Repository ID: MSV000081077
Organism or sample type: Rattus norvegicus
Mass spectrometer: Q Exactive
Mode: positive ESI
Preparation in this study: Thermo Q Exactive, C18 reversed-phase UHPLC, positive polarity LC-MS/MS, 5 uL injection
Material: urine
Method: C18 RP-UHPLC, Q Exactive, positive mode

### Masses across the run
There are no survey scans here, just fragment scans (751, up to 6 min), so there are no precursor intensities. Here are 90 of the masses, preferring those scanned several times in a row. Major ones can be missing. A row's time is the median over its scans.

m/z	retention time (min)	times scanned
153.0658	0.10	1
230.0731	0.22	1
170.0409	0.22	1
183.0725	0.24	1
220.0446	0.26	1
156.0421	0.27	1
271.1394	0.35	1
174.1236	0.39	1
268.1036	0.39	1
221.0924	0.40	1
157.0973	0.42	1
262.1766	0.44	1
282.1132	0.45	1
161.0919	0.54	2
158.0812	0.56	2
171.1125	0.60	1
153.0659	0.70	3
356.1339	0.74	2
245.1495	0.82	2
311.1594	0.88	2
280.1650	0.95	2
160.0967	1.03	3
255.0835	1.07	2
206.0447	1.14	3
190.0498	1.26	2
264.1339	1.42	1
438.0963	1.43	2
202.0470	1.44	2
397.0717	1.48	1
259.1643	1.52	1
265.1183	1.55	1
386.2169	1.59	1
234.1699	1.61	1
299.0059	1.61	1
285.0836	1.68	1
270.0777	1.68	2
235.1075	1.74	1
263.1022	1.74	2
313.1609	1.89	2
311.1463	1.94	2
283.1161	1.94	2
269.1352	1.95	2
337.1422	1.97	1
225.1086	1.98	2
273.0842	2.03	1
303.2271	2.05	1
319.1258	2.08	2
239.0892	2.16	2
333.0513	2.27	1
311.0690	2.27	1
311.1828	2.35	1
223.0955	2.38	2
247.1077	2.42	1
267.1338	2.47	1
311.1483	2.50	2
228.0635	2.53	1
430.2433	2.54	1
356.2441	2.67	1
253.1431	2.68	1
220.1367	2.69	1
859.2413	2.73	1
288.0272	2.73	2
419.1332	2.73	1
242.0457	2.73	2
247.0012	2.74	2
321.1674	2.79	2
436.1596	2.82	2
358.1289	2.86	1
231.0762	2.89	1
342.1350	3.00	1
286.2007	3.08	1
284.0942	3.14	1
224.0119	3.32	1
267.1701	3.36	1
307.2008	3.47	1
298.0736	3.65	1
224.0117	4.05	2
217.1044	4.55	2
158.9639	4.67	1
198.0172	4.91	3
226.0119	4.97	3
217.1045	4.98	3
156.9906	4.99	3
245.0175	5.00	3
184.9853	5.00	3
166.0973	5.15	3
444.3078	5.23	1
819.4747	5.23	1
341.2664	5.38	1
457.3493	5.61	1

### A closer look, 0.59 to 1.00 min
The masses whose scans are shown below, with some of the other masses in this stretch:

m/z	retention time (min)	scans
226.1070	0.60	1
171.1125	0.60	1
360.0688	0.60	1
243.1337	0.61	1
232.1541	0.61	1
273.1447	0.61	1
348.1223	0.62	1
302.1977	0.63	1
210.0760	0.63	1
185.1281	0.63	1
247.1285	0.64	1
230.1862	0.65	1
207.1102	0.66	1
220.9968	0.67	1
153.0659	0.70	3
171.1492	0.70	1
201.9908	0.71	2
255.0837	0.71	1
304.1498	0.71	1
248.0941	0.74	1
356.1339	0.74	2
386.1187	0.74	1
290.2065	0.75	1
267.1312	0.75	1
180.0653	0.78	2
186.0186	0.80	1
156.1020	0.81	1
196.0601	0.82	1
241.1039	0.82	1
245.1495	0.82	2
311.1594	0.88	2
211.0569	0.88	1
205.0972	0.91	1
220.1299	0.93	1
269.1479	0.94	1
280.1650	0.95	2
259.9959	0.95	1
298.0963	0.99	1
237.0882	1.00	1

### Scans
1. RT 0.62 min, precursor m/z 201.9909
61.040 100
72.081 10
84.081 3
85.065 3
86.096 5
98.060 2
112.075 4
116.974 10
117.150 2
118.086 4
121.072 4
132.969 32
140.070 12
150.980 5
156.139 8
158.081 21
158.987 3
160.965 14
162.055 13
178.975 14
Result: No confident match or formula.

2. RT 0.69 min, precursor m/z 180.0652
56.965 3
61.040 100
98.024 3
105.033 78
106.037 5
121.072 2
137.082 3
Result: The ion is C9H10NO3+. Some main peaks are unassigned, so the spectrum may be mixed.

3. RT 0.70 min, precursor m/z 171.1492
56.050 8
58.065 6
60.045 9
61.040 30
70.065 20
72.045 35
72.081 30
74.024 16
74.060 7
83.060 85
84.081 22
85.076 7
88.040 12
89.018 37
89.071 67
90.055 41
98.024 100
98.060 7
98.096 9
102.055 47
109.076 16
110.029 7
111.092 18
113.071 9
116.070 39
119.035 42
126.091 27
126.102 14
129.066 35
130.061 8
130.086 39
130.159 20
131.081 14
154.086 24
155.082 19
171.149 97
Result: Best ion formula, uncertain: C9H19N2O+. This spectrum alone may not be enough to confirm it. Some main peaks are unassigned, so the spectrum may be mixed.

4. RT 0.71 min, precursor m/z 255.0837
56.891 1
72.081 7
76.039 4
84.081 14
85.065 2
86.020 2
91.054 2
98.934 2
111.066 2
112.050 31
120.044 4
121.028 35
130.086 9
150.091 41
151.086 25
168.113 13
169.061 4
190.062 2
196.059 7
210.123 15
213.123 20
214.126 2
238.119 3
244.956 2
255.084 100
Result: Low-mass fragments fit 150.091 C9H12NO+, 112.050 C4H6N3O+, 91.054 C7H7+, 84.081 C5H10N+, 76.039 C2H6NO2+, 72.081 C4H10N+.

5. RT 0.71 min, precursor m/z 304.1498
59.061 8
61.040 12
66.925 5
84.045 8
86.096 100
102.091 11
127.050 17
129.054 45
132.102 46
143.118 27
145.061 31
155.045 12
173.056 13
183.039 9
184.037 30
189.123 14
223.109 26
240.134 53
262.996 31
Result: C12H22N3O6+; most likely C12H21N3O6 as [M+H]+. No structure assigned. Estimated probability 1.00. Likely class: Polypeptides.
Peak formulas, by exact mass: 59.061 C2H7N2+ | 84.045 C4H6NO+ | 86.096 C5H12N+ | 102.091 C5H12NO+ | 127.050 C5H7N2O2+ | 129.054 C6H9O3+ | 132.102 C6H14NO2+ | 143.118 C7H15N2O+ | 145.061 C5H9N2O3+ | 155.045 C6H7N2O3+ | 173.056 C6H9N2O4+ | 184.037 C8H8O5+• | 189.123 C8H17N2O3+ | 240.134 C11H18N3O3+

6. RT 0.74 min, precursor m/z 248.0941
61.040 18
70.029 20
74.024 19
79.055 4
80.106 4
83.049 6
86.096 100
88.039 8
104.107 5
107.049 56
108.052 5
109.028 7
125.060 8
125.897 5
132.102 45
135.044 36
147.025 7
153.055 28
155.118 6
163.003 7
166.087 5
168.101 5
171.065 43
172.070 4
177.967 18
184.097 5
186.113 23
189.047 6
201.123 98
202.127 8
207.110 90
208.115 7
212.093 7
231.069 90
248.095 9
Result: The ion is C10H18NO4S+. Estimated probability 0.97.
Peak formulas, by exact mass: 79.055 C6H7+ | 83.049 C5H7O+ | 107.049 C7H7O+ | 109.028 C6H5O2+ | 125.060 C7H9O2+ | 135.044 C8H7O2+ | 153.055 C8H9O3+ | 166.087 C9H12NO2+ | 168.101 C9H14NO2+ | 171.065 C8H11O4+ | 184.097 C9H14NO3+ | 186.113 C9H16NO3+ | 212.093 C10H14NO4+ | 231.069 C10H15O4S+ | 248.095 C10H18NO4S+ (precursor)

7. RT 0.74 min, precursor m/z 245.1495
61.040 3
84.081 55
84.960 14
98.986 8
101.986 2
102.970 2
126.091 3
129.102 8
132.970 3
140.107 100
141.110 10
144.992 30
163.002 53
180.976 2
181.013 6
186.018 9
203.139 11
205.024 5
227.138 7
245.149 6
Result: C11H21N2O4+; most likely C11H20N2O4 as [M+H]+. No structure assigned. Estimated probability 0.97. Likely class: Carboxylic acids and derivatives.
Peak formulas, by exact mass: 84.081 C5H10N+ | 129.102 C6H13N2O+ | 140.107 C8H14NO+ | 203.139 C9H19N2O3+ | 227.138 C11H19N2O3+ | 245.149 C11H21N2O4+ (precursor)
Possible structures for C11H20N2O4 [M+H]+ (probability): 2-acetamido-6-(propanoylamino)hexanoic acid, CCC(=O)NCCCCC(NC(C)=O)C(=O)O (in silico) (15%) | not listed (85%)

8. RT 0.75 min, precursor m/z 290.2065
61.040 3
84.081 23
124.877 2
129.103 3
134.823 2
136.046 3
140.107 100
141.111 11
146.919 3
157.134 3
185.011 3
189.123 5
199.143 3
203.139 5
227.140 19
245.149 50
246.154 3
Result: Best ion formula, uncertain: C13H28N3O4+. Estimated probability 0.79.
Peak formulas, by exact mass: 84.081 C5H10N+ | 140.107 C8H14NO+ | 189.123 C8H17N2O3+ | 203.139 C9H19N2O3+ | 227.140 C11H19N2O3+ | 245.149 C11H21N2O4+

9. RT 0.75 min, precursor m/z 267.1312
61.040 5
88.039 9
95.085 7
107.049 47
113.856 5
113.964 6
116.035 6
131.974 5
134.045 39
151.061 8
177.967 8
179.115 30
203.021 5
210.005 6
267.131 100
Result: Elutes with scan 7, and together they fit one molecule, C11H20N2O4, as [M+H]+ there and [M+Na]+ here. That would make the ion C11H20N2NaO4+.
Peak formulas, by exact mass: 88.039 C3H6NO2+ | 95.085 C7H11+ | 107.049 C7H7O+ | 116.035 C4H6NO3+ | 134.045 C4H8NO4+ | 179.115 C8H16N2NaO+ | 267.131 C11H20N2NaO4+ (precursor)

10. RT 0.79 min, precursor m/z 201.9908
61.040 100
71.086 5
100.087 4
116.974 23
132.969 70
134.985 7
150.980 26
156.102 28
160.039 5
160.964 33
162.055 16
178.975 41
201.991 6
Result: Reads as inorganic or metal-containing ion. This scan alone may not settle the call. Estimated probability 0.78.

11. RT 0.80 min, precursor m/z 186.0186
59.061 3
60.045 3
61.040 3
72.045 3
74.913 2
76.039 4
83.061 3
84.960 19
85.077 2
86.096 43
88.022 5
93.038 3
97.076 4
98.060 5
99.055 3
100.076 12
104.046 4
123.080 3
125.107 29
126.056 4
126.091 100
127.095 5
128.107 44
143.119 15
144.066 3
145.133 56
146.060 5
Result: Unassigned.

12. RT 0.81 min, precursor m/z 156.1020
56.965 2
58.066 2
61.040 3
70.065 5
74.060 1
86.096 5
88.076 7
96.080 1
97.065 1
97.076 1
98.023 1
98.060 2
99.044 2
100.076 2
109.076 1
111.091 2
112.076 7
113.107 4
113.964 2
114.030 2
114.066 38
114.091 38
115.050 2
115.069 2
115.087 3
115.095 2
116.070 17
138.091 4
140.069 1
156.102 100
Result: Best ion formula, uncertain: C8H14NO2+. Estimated probability 0.78.
Peak formulas, by exact mass: 58.066 C3H8N+ | 70.065 C4H8N+ | 86.096 C5H12N+ | 88.076 C4H10NO+ | 98.060 C5H8NO+ | 99.044 C5H7O2+ | 100.076 C5H10NO+ | 112.076 C6H10NO+ | 114.091 C6H12NO+ | 116.070 C5H10NO2+ | 138.091 C8H12NO+ | 156.102 C8H14NO2+ (precursor)

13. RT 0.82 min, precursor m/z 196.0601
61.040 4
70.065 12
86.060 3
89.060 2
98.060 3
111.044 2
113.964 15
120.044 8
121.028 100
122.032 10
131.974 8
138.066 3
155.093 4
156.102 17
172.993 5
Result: The ion is C9H10NO4+. Estimated probability 1.00.
Peak formulas, by exact mass: 120.044 C7H6NO+ | 121.028 C7H5O2+

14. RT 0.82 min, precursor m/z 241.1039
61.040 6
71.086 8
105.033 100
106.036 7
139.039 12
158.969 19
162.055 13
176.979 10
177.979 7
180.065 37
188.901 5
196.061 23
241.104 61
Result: C10H18NaO5+; most likely C10H18O5 as [M+Na]+. No structure assigned. Another ion of the same compound would help confirm this. Estimated probability 0.90.
Peak formulas, by exact mass: 71.086 C5H11+ | 105.033 C7H5O+ | 139.039 C7H7O3+ | 241.104 C10H18NaO5+ (precursor)

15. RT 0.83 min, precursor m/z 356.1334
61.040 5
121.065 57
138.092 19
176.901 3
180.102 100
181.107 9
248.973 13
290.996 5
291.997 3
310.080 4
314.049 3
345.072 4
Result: C16H22NO8+; most likely C16H21NO8 as [M+H]+. No structure assigned. Estimated probability 0.97. Likely class: Organooxygen compounds.
Peak formulas, by exact mass: 121.065 C8H9O+ | 138.092 C8H12NO+ | 180.102 C10H14NO2+
Possible structures for C16H21NO8 [M+H]+ (probability): CC(=O)NCCc1ccc(OC2OC(C(=O)O)C(O)C(O)C2O)cc1 (in silico) (21%) | not listed (79%)

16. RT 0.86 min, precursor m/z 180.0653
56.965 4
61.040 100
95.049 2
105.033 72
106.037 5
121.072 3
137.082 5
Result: The ion is C9H10NO3+. Some main peaks are unassigned, so the spectrum may be mixed.

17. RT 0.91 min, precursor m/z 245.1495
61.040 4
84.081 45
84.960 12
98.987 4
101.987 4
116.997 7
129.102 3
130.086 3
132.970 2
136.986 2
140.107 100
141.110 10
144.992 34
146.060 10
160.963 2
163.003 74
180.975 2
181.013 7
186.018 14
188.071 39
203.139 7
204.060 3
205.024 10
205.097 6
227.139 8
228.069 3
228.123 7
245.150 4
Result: C11H21N2O4+; most likely C11H20N2O4 as [M+H]+. No structure assigned. Some main peaks are unassigned, so the spectrum may be mixed.

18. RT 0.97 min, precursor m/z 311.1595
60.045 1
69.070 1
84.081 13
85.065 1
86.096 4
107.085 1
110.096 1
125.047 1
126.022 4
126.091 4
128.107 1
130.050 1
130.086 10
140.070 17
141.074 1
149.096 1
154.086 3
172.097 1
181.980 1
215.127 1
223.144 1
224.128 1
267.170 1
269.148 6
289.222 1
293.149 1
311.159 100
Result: C15H23N2O5+; most likely C15H22N2O5 as [M+H]+. No structure assigned. Estimated probability 0.97. Likely class: Carboxylic acids and derivatives.
Peak formulas, by exact mass: 60.045 C2H6NO+ | 69.070 C5H9+ | 84.081 C5H10N+ | 86.096 C5H12N+ | 107.085 C8H11+ | 110.096 C7H12N+ | 126.091 C7H12NO+ | 128.107 C7H14NO+ | 130.050 C5H8NO3+ | 130.086 C6H12NO2+ | 140.070 C7H10NO2+ | 149.096 C10H13O+ | 154.086 C8H12NO2+ | 172.097 C8H14NO3+ | 215.127 C11H19O4+ | 223.144 C12H19N2O2+ | 224.128 C12H18NO3+ | 267.170 C14H23N2O3+ | 293.149 C15H21N2O4+ | 311.159 C15H23N2O5+ (precursor)
Possible structures for C15H22N2O5 [M+H]+ (probability): COc1cn(CCCCC(NC(C)=O)C(=O)O)c(C)cc1=O (in silico) (7%) | CCc1c(O)c(=O)ccn1CCCCC(NC(C)=O)C(=O)O (in silico) (3%) | not listed (90%)

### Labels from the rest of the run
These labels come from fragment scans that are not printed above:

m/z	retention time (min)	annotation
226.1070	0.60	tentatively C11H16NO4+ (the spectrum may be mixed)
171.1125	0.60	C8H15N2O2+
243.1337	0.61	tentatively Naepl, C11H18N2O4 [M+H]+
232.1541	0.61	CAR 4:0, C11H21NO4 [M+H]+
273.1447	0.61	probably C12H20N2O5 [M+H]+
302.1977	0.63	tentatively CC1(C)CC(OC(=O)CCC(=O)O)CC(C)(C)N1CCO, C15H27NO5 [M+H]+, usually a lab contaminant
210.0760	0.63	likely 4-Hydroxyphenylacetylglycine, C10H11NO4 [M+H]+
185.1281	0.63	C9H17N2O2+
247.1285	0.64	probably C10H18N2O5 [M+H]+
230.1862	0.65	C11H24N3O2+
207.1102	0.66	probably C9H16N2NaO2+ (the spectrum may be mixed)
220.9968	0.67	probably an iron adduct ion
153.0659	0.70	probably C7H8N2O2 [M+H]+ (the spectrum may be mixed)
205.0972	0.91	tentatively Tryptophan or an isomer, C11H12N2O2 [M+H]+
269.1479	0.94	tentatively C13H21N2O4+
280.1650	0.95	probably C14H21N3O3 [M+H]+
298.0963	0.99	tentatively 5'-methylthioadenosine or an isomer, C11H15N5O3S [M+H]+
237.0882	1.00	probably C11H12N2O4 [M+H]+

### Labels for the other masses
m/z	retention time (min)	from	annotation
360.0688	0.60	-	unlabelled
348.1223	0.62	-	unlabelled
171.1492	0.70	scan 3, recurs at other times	tentatively C9H19N2O+ (the spectrum may be mixed) (perhaps background, or a peak's tail)
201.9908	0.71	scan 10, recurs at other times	probably an inorganic or metal-containing ion (perhaps background, or a peak's tail)
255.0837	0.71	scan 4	unlabelled
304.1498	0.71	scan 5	probably C12H21N3O6 [M+H]+
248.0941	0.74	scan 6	C10H18NO4S+
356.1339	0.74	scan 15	probably C16H21NO8 [M+H]+
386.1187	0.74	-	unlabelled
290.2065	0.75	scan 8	tentatively C13H28N3O4+
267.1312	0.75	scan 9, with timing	probably [M+Na]+ of the molecule that gives 245.1495 (C11H20N2O4)
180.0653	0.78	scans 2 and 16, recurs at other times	probably C9H10NO3+ (the spectrum may be mixed) (perhaps background, or a peak's tail)
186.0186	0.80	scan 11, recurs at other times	unlabelled (perhaps background, or a peak's tail)
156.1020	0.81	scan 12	tentatively C8H14NO2+
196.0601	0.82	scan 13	C9H10NO4+
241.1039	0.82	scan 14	probably C10H18O5 [M+Na]+
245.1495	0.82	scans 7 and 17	probably C11H20N2O4 [M+H]+
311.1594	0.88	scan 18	probably C15H22N2O5 [M+H]+
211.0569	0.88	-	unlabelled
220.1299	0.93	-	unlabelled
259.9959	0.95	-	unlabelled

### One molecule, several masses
- At 0.82 min, 2 masses probably come from one molecule, C11H20N2O4: 245.1495 [M+H]+ and 267.1312 [M+Na]+.